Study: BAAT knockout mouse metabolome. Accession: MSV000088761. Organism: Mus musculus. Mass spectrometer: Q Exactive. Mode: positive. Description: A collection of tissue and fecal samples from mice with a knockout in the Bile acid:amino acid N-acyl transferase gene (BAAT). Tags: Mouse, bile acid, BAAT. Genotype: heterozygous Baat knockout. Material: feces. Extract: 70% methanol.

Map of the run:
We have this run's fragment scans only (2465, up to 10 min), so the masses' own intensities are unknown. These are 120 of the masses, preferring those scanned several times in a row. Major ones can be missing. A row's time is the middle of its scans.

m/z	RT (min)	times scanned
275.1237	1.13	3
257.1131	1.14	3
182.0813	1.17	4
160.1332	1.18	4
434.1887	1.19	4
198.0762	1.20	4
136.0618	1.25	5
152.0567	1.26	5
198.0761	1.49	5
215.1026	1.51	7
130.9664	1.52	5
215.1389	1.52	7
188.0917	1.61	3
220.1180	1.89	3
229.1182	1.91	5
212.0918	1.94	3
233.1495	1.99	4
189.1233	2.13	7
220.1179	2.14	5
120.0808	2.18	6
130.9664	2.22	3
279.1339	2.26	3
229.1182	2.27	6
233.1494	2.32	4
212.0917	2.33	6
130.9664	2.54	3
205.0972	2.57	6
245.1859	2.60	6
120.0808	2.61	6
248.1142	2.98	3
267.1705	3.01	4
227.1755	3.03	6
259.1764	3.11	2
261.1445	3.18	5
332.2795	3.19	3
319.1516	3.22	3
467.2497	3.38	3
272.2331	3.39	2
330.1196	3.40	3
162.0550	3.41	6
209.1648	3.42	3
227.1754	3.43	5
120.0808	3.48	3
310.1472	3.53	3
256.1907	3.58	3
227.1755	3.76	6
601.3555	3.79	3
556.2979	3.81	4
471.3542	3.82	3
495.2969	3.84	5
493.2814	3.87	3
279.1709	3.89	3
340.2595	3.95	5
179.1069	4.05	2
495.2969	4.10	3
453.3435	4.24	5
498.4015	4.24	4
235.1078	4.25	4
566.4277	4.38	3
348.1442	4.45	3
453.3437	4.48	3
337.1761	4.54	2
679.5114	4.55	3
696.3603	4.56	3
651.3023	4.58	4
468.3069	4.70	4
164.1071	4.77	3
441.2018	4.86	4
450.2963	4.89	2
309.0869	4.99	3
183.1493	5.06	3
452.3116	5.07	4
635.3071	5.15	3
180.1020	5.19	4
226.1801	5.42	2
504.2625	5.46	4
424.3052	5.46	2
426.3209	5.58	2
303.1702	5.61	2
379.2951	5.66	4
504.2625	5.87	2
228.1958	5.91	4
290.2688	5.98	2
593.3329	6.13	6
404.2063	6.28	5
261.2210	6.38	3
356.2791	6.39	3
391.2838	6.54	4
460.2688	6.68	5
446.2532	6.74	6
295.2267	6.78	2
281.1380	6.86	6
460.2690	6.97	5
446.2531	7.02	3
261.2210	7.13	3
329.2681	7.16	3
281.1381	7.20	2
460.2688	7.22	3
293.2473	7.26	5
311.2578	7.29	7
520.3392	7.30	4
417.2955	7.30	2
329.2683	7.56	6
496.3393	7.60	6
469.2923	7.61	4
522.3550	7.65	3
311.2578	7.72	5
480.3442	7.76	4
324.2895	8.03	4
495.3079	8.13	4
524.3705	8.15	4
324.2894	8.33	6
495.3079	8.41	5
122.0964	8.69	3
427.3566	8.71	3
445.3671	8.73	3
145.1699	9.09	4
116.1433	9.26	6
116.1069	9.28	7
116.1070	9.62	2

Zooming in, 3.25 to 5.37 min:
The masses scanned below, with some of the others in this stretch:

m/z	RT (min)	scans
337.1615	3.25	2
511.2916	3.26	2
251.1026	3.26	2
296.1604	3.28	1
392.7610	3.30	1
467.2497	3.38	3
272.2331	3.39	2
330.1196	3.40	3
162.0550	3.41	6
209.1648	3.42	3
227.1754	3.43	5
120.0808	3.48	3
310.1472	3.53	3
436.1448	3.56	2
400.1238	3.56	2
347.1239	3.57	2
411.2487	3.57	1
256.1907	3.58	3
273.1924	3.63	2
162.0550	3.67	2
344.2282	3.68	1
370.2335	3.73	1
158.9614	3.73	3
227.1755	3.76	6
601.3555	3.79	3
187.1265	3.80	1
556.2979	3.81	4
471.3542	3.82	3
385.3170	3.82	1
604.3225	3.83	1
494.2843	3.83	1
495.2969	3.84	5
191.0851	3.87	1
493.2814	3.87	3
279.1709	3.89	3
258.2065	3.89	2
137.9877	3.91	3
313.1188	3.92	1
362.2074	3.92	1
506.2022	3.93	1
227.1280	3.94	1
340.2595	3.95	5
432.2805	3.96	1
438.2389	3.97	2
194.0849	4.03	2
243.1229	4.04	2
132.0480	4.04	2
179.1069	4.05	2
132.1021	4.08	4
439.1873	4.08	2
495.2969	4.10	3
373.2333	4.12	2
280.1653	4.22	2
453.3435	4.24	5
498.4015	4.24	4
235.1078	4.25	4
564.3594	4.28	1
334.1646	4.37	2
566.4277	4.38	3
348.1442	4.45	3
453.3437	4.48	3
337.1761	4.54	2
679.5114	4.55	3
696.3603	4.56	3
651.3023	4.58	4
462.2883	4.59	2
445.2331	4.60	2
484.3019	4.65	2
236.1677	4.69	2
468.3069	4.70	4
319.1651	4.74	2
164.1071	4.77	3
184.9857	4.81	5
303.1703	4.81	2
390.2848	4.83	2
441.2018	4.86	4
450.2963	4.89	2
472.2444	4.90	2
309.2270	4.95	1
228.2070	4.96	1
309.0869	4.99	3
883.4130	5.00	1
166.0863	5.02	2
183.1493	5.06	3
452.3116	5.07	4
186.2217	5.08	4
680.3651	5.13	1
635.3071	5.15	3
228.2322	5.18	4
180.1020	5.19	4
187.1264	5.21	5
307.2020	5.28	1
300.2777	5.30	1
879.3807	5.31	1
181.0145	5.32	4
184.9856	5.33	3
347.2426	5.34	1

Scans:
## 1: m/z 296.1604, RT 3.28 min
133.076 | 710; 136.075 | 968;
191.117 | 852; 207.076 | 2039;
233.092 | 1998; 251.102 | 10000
The ion is C14H22N3O4+.
Peak formulas, by exact mass: 251.102 C12H15N2O4+ (C2H7N lost); 233.092 C12H13N2O3+; 207.076 C10H11N2O3+ (C4H11NO lost); 136.075 C8H10NO+; 133.076 C8H9N2+

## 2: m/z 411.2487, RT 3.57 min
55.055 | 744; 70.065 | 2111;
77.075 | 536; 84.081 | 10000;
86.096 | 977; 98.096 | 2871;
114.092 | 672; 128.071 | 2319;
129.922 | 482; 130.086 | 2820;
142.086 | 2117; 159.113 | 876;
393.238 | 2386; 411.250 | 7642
Tentative composition C21H35N2O6+.
Peak formulas, by exact mass: 411.250 C21H35N2O6+ (precursor); 393.238 C21H33N2O5+ (H2O lost); 159.113 C7H15N2O2+; 142.086 C7H12NO2+; 130.086 C6H12NO2+; 128.071 C6H10NO2+; 114.092 C6H12NO+; 98.096 C6H12N+; 86.096 C5H12N+; 84.081 C5H10N+; 70.065 C4H8N+; 55.055 C4H7+

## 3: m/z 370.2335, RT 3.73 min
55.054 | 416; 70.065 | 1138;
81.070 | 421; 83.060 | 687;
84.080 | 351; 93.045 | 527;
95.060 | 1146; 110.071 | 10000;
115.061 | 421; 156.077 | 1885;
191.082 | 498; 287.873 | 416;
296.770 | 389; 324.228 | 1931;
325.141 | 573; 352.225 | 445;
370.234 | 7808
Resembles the [M+H]+ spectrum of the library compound (CCCCCCCCCCCC(=O)NC(Cc1c[nH]cn1)C(=O)O, m/z 338.2438); the precursor differs by +O2. Ion C18H32N3O5+, neutral C18H31N3O5. Suggests two more oxygens. The link is tentative.
Peak formulas, by exact mass: 370.234 C18H32N3O5+ (precursor); 324.228 C17H30N3O3+ (CH2O2 lost); 156.077 C6H10N3O2+; 110.071 C5H8N3+; 95.060 C5H7N2+; 93.045 C5H5N2+; 83.060 C4H7N2+; 81.070 C6H9+

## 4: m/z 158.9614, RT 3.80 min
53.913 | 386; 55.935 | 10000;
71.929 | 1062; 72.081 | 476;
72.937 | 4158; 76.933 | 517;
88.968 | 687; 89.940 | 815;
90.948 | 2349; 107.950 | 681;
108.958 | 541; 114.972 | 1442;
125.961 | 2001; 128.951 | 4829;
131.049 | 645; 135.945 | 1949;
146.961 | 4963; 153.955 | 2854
Likely salt cluster ion.

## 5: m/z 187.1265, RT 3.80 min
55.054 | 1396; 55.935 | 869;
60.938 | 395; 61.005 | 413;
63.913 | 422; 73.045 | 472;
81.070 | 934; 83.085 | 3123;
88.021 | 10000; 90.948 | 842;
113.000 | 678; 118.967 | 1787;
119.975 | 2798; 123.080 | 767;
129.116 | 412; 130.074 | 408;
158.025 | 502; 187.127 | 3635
[M+H]+ of C9H18N2S, probably 3-cyclohexyl-1,1-dimethylthiourea, CN(C)C(=S)NC1CCCCC1.
Ranked candidates for C9H18N2S [M+H]+: 3-cyclohexyl-1,1-dimethylthiourea, CN(C)C(=S)NC1CCCCC1: 0.71; none of these: 0.29
Peak formulas, by exact mass: 187.127 C9H19N2S+ (precursor); 88.021 C3H6NS+ (C6H13N lost); 83.085 C6H11+ (piece *C1CCCCC1); 81.070 C6H9+; 55.054 C4H7+

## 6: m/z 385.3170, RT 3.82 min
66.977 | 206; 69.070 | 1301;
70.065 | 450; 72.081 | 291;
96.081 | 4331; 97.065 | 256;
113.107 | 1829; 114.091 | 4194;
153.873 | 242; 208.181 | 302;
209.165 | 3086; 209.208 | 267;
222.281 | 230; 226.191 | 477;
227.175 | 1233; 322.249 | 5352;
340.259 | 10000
Neutral losses: C2H7N to 340.259. Ranked ion formulas (unconfirmed): C20H41N4O3+ 0.78. If right, neutral C20H40N4O3, [M+H]+. Assuming C20H41N4O3+: peaks explained: 340.259 C18H34N3O3+, 322.249 C18H32N3O2+, 227.175 C12H23N2O2+, 226.191 C12H24N3O+, 209.165 C12H21N2O+, 114.091 C6H12NO+, 113.107 C6H13N2+, 96.081 C6H10N+, 70.065 C4H8N+, 69.070 C5H9+.

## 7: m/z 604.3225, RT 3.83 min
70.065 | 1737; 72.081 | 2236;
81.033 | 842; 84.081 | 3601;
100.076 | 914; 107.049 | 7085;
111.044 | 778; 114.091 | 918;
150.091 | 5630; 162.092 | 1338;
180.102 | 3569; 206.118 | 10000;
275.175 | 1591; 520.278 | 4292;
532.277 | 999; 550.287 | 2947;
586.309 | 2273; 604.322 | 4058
Tentative composition C31H46N3O9+.
Ranked candidates for C31H45N3O9 [M+H]+: O=C(CCc1ccc(O)cc1)NCCCN(CCCCNCC(=O)C(O)C(O)C(O)CO)C(=O)CCc1ccc(O)cc1 (in silico): 0.14; none of these: 0.86
Peak formulas, by exact mass: 604.322 C31H46N3O9+ (precursor); 550.287 C28H42N2O9+•; 275.175 C16H23N2O2+; 206.118 C12H16NO2+; 180.102 C10H14NO2+; 162.092 C10H12NO+; 150.091 C9H12NO+; 114.091 C6H12NO+; 111.044 C6H7O2+; 107.049 C7H7O+; 100.076 C5H10NO+; 84.081 C5H10N+; 81.033 C5H5O+; 72.081 C4H10N+; 70.065 C4H8N+

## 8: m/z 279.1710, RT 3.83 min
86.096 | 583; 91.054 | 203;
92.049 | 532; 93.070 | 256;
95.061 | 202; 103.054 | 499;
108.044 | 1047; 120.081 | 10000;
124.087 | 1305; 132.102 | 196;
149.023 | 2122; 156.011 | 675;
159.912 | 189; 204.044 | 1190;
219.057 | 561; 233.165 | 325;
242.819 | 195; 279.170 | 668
Likely formula C15H22N2O3 ([M+H]+, ion C15H23N2O3+).
Ranked candidates for C15H22N2O3 [M+H]+: H-Leu-Phe-OH, CC(C)CC(N)C(=O)NC(Cc1ccccc1)C(=O)O: 0.12; H-Phe-Leu-OH, CC(C)CC(NC(=O)C(N)Cc1ccccc1)C(=O)O: 0.06; H-Ile-Phe, CCC(C)C(N)C(=O)NC(Cc1ccccc1)C(=O)O: 0.05; Phenylalanylisoleucine, CCC(C)C(NC(=O)C(N)Cc1ccccc1)C(=O)O: 0.03; none of these: 0.74
Peak formulas, by exact mass: 279.170 C15H23N2O3+ (precursor); 149.023 C8H5O3+; 120.081 C8H10N+; 108.044 C6H6NO+; 103.054 C8H7+; 92.049 C6H6N+; 86.096 C5H12N+

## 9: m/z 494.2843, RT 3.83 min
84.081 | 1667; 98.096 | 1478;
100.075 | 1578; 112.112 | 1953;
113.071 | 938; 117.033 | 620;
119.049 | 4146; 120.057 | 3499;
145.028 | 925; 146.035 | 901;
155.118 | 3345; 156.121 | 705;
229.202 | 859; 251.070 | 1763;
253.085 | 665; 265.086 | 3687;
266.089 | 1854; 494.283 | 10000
Tentative composition C28H37N4O4+. What was isolated is the M+1 isotope of that ion.

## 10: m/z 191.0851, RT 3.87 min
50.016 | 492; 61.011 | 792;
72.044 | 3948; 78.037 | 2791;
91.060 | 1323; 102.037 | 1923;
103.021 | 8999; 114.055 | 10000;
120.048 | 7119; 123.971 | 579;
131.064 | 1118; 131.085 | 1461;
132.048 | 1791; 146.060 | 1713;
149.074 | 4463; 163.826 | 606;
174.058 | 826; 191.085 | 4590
Likely formula C7H14N2O2S ([M+H]+, ion C7H15N2O2S+).
Ranked candidates for C7H14N2O2S [M+H]+: S-[2-(3-aminopropanoylamino)ethyl] ethanethioate, CC(=O)SCCNC(=O)CCN: 0.38; CC(=O)NCCC(=O)SCCN (in silico): 0.04; none of these: 0.58
Peak formulas, by exact mass: 191.085 C7H15N2O2S+ (precursor); 174.058 C7H12NO2S+ (NH3 lost); 149.074 C5H13N2OS+ (C2H2O lost); 132.048 C5H10NOS+ (C2H5NO lost); 131.064 C5H11N2S+ (C2H4O2 lost); 120.048 C4H10NOS+ (C3H5NO lost); 114.055 C5H8NO2+ (C2H7NS lost); 103.021 C4H7OS+ (C3H8N2O lost); 102.037 C4H8NS+ (C3H7NO2 lost); 78.037 C2H8NS+; 72.044 C3H6NO+; 61.011 C2H5S+

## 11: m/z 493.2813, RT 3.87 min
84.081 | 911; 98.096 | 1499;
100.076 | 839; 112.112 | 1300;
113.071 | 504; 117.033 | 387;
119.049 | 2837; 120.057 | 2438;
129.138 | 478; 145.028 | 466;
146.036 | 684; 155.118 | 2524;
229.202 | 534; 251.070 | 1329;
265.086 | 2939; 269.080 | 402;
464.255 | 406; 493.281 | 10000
Likely formula C28H36N4O4 ([M+H]+, ion C28H37N4O4+).
Ranked candidates for C28H36N4O4 [M+H]+: O=C1C2c3cc(ccc3OC2c2ccc(O)cc2)C2CC(O)=NCCCN1CCCCNCCCN2: 0.24; O=C1CC2NCCCNCCCCN(CCCN1)C(=O)C=Cc1ccc(O)c(c1)Oc1ccc2cc1: 0.20; O=C1CC2NCCCNCCCCN(CCCN1)C(=O)C1c3c(cccc32)OC1c1ccc(O)cc1: 0.06; O=C1CC2NCCCCNCCCN(CCCN1)C(=O)C1c3cc2ccc3OC1c1ccc(O)cc1: 0.03; none of these: 0.47
Peak formulas, by exact mass: 493.281 C28H37N4O4+ (precursor); 464.255 C27H34N3O4+ (CH3N lost); 269.080 C16H13O4+; 265.086 C17H13O3+; 251.070 C16H11O3+; 229.202 C11H25N4O+; 155.118 C8H15N2O+; 146.036 C9H6O2+•; 145.028 C9H5O2+; 129.138 C7H17N2+; 120.057 C8H8O+•; 119.049 C8H7O+; 117.033 C8H5O+; 113.071 C5H9N2O+; 112.112 C7H14N+; 100.076 C5H10NO+; 98.096 C6H12N+; 84.081 C5H10N+

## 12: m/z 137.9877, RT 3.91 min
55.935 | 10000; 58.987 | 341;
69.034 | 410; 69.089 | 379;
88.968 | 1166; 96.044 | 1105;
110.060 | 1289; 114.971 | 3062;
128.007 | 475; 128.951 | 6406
Likely inorganic or metal-containing ion.

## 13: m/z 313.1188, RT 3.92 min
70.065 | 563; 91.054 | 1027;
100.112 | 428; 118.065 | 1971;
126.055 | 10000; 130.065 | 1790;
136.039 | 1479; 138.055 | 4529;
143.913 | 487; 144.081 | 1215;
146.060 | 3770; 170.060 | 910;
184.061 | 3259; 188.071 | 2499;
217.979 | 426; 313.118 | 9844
Tentatively Calipyridone C, Cc1cc(O)cc(=O)n1C(Cc1c[nH]c2ccccc12)C(=O)O (C17H16N2O4, [M+H]+).
Ranked candidates for C17H16N2O4 [M+H]+: Calipyridone C, Cc1cc(O)cc(=O)n1C(Cc1c[nH]c2ccccc12)C(=O)O: 0.53; none of these: 0.47
Peak formulas, by exact mass: 313.118 C17H17N2O4+ (precursor); 188.071 C11H10NO2+; 184.061 C8H10NO4+; 170.060 C11H8NO+; 146.060 C9H8NO+; 144.081 C10H10N+; 138.055 C7H8NO2+; 136.039 C7H6NO2+; 130.065 C9H8N+; 126.055 C6H8NO2+; 118.065 C8H8N+; 91.054 C7H7+; 70.065 C4H8N+

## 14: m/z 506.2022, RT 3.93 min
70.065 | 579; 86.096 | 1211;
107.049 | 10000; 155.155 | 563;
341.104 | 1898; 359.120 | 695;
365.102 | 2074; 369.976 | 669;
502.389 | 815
Low-mass fragments fit 107.049 C7H7O+, 86.096 C5H12N+, 70.065 C4H8N+.

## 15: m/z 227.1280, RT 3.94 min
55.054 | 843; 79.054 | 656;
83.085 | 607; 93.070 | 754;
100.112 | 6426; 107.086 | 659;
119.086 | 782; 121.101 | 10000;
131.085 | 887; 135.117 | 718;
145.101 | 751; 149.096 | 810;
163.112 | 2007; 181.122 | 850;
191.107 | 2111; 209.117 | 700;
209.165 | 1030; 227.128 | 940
Likely formula C12H18O4 ([M+H]+, ion C12H19O4+).
Ranked candidates for C12H18O4 [M+H]+: 12-hydroxyjasmonic acid, O=C(O)CC1CCC(=O)C1CC=CCCO: 0.14; 5-[4-(5-oxooxolan-2-yl)butyl]oxolan-2-one, O=C1CCC(CCCCC2CCC(=O)O2)O1: 0.14; none of these: 0.72
Peak formulas, by exact mass: 227.128 C12H19O4+ (precursor); 209.117 C12H17O3+ (H2O lost); 191.107 C12H15O2+ (2 H2O lost); 181.122 C11H17O2+ (CH2O2 lost); 163.112 C11H15O+ (CH2O2 + H2O lost); 149.096 C10H13O+ (C2H6O3 lost); 145.101 C11H13+; 135.117 C10H15+ (C2H4O4 lost); 131.085 C10H11+; 121.101 C9H13+; 119.086 C9H11+; 107.086 C8H11+; 93.070 C7H9+; 83.085 C6H11+; 79.054 C6H7+; 55.054 C4H7+

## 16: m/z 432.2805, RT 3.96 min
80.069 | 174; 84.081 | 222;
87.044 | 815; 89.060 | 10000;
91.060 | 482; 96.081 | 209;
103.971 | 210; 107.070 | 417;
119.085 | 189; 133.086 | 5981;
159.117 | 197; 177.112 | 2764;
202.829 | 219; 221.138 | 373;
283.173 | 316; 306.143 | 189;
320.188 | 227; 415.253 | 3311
[M+NH4]+ of C18H38O10, probably Nonaethylene glycol, OCCOCCOCCOCCOCCOCCOCCOCCOCCO.
Ranked candidates for C18H38O10 [M+NH4]+: Nonaethylene glycol, OCCOCCOCCOCCOCCOCCOCCOCCOCCO: 0.87; none of these: 0.13
Peak formulas, by exact mass: 415.253 C18H39O10+ (NH3 lost); 177.112 C8H17O4+ (piece *CCOCCOCCOCCO); 133.086 C6H13O3+ (piece *CCOCCOCCO); 107.070 C4H11O3+ (piece *OCCOCCO); 89.060 C4H9O2+ (piece *CCOCCO); 87.044 C4H7O2+

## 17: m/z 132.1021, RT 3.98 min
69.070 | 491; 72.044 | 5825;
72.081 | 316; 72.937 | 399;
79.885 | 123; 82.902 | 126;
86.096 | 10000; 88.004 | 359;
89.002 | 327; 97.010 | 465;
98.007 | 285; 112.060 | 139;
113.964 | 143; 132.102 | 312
[M+H]+ of C6H13NO2; a weak lead is Leucine, CC(C)CC(N)C(=O)O or something close to it.
Peak formulas, by exact mass: 132.102 C6H14NO2+ (precursor); 86.096 C5H12N+ (CH2O2 lost); 72.044 C3H6NO+ (C3H8O lost); 69.070 C5H9+ (CH5NO2 lost)

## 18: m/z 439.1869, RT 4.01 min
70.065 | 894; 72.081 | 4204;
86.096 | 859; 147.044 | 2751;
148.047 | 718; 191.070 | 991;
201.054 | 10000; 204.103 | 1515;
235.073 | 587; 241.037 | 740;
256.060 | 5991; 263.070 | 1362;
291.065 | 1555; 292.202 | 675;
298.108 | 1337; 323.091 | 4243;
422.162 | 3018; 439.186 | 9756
Likely formula C24H26N2O6 ([M+H]+, ion C24H27N2O6+). A better scan would help confirm this.
Peak formulas, by exact mass: 439.186 C24H27N2O6+ (precursor); 323.091 C19H15O5+; 298.108 C17H16NO4+; 291.065 C18H11O4+; 263.070 C17H11O3+; 256.060 C14H10NO4+; 204.103 C12H14NO2+; 201.054 C12H9O3+; 191.070 C11H11O3+; 147.044 C9H7O2+; 86.096 C5H12N+; 72.081 C4H10N+; 70.065 C4H8N+

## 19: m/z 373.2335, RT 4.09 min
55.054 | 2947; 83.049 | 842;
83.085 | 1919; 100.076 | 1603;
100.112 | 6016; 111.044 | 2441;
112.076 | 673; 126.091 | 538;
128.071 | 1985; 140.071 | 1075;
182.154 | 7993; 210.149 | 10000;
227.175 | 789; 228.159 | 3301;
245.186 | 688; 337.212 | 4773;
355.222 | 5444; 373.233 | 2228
The ion is C18H33N2O6+.
Peak formulas, by exact mass: 373.233 C18H33N2O6+ (precursor); 355.222 C18H31N2O5+ (H2O lost); 337.212 C18H29N2O4+ (2 H2O lost); 245.186 C12H25N2O3+; 228.159 C12H22NO3+; 227.175 C12H23N2O2+; 210.149 C12H20NO2+; 182.154 C11H20NO+; 140.071 C7H10NO2+; 128.071 C6H10NO2+; 126.091 C7H12NO+; 112.076 C6H10NO+; 111.044 C6H7O2+; 100.112 C6H14N+; 100.076 C5H10NO+; 83.085 C6H11+; 83.049 C5H7O+; 55.054 C4H7+

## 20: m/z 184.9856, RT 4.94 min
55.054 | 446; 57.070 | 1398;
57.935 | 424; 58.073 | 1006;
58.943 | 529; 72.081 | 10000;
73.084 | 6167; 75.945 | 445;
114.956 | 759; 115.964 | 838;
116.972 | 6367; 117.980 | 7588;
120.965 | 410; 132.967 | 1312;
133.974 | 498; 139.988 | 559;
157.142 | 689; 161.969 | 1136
Likely inorganic or metal-containing ion.

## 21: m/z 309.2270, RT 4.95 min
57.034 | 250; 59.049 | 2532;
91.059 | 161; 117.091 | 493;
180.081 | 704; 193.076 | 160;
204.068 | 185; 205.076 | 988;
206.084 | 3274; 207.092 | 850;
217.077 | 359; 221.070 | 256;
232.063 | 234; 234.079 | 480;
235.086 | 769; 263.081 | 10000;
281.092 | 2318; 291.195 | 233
Tentative composition C15H33O6+. Some main peaks are unassigned, so the spectrum may be mixed.

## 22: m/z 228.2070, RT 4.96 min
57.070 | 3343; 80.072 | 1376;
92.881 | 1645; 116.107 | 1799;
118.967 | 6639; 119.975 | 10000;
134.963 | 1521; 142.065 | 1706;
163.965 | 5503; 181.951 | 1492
Low-mass fragments fit 116.107 C6H14NO+, 57.070 C4H9+.

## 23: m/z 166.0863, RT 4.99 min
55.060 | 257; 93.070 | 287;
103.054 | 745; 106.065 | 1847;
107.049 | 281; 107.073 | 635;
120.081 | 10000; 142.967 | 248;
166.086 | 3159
[M+H]+ of C9H11NO2; probably Phenylalanine, NC(Cc1ccccc1)C(=O)O or a near isomer.
Ranked candidates for C9H11NO2 [M+H]+: Phenylalanine, NC(Cc1ccccc1)C(=O)O: 0.46; none of these: 0.54
Peak formulas, by exact mass: 166.086 C9H12NO2+ (precursor); 120.081 C8H10N+ (CH2O2 lost); 106.065 C7H8N+ (C2H4O2 lost); 103.054 C8H7+ (CH5NO2 lost)

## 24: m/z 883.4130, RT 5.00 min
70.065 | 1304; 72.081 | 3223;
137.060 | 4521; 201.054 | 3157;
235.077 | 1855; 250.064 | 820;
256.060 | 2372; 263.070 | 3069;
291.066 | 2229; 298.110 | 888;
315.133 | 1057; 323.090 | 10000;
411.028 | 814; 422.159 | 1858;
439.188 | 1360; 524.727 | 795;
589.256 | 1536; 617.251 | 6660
Low-mass fragments fit 72.081 C4H10N+, 70.065 C4H8N+.

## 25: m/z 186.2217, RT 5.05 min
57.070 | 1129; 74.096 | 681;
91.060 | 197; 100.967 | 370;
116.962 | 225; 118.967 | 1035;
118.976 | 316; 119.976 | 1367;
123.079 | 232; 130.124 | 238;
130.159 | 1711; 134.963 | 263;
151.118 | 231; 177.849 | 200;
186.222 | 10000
The ion is C12H28N+.

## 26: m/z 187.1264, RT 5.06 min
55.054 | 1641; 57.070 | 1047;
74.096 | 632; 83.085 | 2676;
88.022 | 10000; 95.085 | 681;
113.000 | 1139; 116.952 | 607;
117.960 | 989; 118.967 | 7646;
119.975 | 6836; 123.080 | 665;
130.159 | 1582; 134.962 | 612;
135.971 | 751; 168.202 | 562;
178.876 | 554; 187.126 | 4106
[M+H]+ of C9H18N2S, probably 3-cyclohexyl-1,1-dimethylthiourea, CN(C)C(=S)NC1CCCCC1.

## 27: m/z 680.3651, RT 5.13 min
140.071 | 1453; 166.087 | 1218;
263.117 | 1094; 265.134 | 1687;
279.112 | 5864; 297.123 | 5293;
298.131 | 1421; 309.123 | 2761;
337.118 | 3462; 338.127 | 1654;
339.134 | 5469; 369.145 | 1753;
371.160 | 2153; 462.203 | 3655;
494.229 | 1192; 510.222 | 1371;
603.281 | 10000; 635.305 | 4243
Low-mass fragments fit 166.087 C9H12NO2+.

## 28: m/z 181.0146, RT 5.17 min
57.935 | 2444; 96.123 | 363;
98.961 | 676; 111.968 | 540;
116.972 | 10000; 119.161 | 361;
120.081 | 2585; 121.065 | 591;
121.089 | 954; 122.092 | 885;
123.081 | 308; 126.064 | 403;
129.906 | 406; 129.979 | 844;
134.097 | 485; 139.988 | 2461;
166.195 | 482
Likely inorganic or metal-containing ion.

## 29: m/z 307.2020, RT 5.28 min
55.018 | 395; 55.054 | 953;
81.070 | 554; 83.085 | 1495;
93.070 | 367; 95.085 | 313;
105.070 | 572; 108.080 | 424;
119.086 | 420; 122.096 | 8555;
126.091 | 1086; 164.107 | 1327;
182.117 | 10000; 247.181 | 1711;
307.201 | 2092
Tentative composition C17H27N2O3+.
Peak formulas, by exact mass: 307.201 C17H27N2O3+ (precursor); 247.181 C15H23N2O+ (C2H4O2 lost); 182.117 C10H16NO2+; 164.107 C10H14NO+; 126.091 C7H12NO+; 122.096 C8H12N+; 119.086 C9H11+; 108.080 C7H10N+; 105.070 C8H9+; 83.085 C6H11+; 81.070 C6H9+; 55.054 C4H7+

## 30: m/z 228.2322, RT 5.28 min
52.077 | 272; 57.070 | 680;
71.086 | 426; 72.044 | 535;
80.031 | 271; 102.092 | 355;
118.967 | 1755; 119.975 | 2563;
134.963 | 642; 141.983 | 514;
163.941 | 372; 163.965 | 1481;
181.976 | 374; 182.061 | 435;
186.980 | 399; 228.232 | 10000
Likely inorganic or metal-containing ion.

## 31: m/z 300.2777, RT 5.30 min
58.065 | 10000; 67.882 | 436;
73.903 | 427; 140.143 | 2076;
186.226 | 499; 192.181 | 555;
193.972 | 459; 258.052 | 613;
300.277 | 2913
Low-mass fragments fit 58.065 C3H8N+.

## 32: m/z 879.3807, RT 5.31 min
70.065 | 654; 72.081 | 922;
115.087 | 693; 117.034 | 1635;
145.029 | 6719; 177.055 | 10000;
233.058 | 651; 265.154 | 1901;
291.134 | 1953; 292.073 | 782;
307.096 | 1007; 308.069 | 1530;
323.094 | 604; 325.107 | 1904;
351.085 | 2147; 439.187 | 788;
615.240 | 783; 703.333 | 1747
Likely formula C48H54N4O12 ([M+H]+, ion C48H55N4O12+).
Peak formulas, by exact mass: 703.333 C38H47N4O9+; 615.240 C39H35O7+; 439.187 C24H27N2O6+; 351.085 C20H15O6+; 307.096 C19H15O4+; 291.134 C15H19N2O4+; 265.154 C14H21N2O3+; 177.055 C10H9O3+; 145.029 C9H5O2+; 117.034 C8H5O+; 115.087 C5H11N2O+; 72.081 C4H10N+; 70.065 C4H8N+

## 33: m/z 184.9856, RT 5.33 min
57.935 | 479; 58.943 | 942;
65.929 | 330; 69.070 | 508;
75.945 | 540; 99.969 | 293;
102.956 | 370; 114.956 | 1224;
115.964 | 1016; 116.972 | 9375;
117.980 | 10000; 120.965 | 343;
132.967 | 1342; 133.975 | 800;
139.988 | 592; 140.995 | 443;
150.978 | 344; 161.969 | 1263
Likely inorganic or metal-containing ion.

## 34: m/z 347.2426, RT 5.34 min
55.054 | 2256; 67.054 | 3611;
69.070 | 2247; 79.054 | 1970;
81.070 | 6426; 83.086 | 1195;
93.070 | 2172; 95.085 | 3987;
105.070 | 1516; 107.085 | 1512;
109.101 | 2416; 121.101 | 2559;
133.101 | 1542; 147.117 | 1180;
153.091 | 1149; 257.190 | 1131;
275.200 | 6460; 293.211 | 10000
Likely formula C18H34O6 ([M+H]+, ion C18H35O6+).
Peak formulas, by exact mass: 293.211 C18H29O3+ (3 H2O lost); 275.200 C18H27O2+; 257.190 C18H25O+; 153.091 C9H13O2+; 147.117 C11H15+; 133.101 C10H13+; 121.101 C9H13+; 109.101 C8H13+; 107.085 C8H11+; 105.070 C8H9+; 95.085 C7H11+; 93.070 C7H9+; 83.086 C6H11+; 81.070 C6H9+; 79.054 C6H7+; 69.070 C5H9+; 67.054 C5H7+; 55.054 C4H7+

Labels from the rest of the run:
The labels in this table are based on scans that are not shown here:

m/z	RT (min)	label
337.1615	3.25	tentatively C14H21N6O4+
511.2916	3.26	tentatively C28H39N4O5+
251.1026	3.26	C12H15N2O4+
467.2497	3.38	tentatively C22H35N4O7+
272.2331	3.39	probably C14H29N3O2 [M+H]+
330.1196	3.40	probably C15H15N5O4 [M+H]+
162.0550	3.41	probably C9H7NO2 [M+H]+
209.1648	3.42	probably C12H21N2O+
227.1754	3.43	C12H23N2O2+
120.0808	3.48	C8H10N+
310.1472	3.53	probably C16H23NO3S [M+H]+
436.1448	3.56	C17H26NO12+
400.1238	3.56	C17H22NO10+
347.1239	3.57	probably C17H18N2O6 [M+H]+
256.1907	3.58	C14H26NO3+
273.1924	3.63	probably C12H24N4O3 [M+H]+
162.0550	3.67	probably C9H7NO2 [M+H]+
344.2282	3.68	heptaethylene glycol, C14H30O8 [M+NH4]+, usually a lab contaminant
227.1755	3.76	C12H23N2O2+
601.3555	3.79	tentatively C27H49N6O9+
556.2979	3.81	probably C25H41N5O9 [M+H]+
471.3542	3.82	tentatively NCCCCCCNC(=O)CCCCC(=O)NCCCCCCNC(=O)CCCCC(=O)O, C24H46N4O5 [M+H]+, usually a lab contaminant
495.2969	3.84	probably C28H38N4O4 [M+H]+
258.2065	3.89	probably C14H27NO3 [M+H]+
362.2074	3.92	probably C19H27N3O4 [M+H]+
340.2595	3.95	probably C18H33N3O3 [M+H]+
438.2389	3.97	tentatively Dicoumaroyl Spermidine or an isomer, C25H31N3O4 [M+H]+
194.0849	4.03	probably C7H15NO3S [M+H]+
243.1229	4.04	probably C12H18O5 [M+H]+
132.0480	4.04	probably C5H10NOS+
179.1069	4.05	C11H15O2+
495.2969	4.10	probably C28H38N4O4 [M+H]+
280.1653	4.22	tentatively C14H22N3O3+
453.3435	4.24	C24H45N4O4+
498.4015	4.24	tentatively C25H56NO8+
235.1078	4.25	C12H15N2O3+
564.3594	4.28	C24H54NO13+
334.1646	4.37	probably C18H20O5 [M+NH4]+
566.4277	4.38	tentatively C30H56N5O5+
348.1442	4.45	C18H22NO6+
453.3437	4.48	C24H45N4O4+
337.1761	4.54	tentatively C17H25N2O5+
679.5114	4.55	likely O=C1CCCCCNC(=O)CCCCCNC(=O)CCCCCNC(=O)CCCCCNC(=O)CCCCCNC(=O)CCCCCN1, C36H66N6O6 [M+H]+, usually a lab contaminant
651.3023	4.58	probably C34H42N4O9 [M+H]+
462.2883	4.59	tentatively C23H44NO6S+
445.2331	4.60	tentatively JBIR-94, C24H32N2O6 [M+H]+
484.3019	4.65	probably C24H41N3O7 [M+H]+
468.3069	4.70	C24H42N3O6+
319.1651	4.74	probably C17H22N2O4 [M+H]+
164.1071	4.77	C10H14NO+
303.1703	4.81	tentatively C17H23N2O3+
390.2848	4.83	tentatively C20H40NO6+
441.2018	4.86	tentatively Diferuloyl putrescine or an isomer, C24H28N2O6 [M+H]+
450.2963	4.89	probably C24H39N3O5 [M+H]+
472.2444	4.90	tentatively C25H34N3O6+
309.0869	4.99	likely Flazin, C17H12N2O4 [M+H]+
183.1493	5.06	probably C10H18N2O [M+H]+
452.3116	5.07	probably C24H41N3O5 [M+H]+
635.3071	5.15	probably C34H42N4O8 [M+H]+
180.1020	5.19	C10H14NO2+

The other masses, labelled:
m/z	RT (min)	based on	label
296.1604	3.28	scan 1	C14H22N3O4+
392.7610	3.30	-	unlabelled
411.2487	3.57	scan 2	tentatively C21H35N2O6+
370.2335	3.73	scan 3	probably C18H31N3O5 [M+H]+
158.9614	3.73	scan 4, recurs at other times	probably a salt cluster ion (perhaps background, or a peak's tail)
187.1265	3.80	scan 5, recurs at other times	likely 3-cyclohexyl-1,1-dimethylthiourea, C9H18N2S [M+H]+ (perhaps background, or a peak's tail)
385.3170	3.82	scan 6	unlabelled
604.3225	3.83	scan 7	tentatively C31H46N3O9+
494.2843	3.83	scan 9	perhaps an isotope peak of C28H37N4O4+
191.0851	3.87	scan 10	probably C7H14N2O2S [M+H]+
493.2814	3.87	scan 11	probably C28H36N4O4 [M+H]+
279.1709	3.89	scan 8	probably C15H22N2O3 [M+H]+
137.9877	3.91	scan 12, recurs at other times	probably an inorganic or metal-containing ion (perhaps background, or a peak's tail)
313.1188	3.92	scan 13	tentatively Calipyridone C, C17H16N2O4 [M+H]+
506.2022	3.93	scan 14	unlabelled
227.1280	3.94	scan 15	probably C12H18O4 [M+H]+
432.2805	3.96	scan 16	likely Nonaethylene glycol, C18H38O10 [M+NH4]+, usually a lab contaminant
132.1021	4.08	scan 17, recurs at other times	tentatively Leucine or an isomer, C6H13NO2 [M+H]+ (perhaps background, or a peak's tail)
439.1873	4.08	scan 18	probably C24H26N2O6 [M+H]+
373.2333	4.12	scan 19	C18H33N2O6+
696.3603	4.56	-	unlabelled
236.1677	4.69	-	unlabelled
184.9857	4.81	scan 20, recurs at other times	probably an inorganic or metal-containing ion (perhaps background, or a peak's tail)
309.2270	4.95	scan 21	tentatively C15H33O6+ (the spectrum may be mixed)
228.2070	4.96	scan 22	unlabelled
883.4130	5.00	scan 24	unlabelled
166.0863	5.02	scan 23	likely Phenylalanine or an isomer, C9H11NO2 [M+H]+
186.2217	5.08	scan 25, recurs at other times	probably C12H28N+ (perhaps background, or a peak's tail)
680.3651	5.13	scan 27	unlabelled
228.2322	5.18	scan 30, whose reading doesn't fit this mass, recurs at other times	unlabelled (perhaps background, or a peak's tail)
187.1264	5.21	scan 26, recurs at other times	likely 3-cyclohexyl-1,1-dimethylthiourea, C9H18N2S [M+H]+ (perhaps background, or a peak's tail)
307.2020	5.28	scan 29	tentatively C17H27N2O3+
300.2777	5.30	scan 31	unlabelled
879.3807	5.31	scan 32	probably C48H54N4O12 [M+H]+
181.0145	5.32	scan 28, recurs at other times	probably an inorganic or metal-containing ion (perhaps background, or a peak's tail)
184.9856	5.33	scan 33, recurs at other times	probably an inorganic or metal-containing ion (perhaps background, or a peak's tail)
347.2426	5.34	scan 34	probably C18H34O6 [M+H]+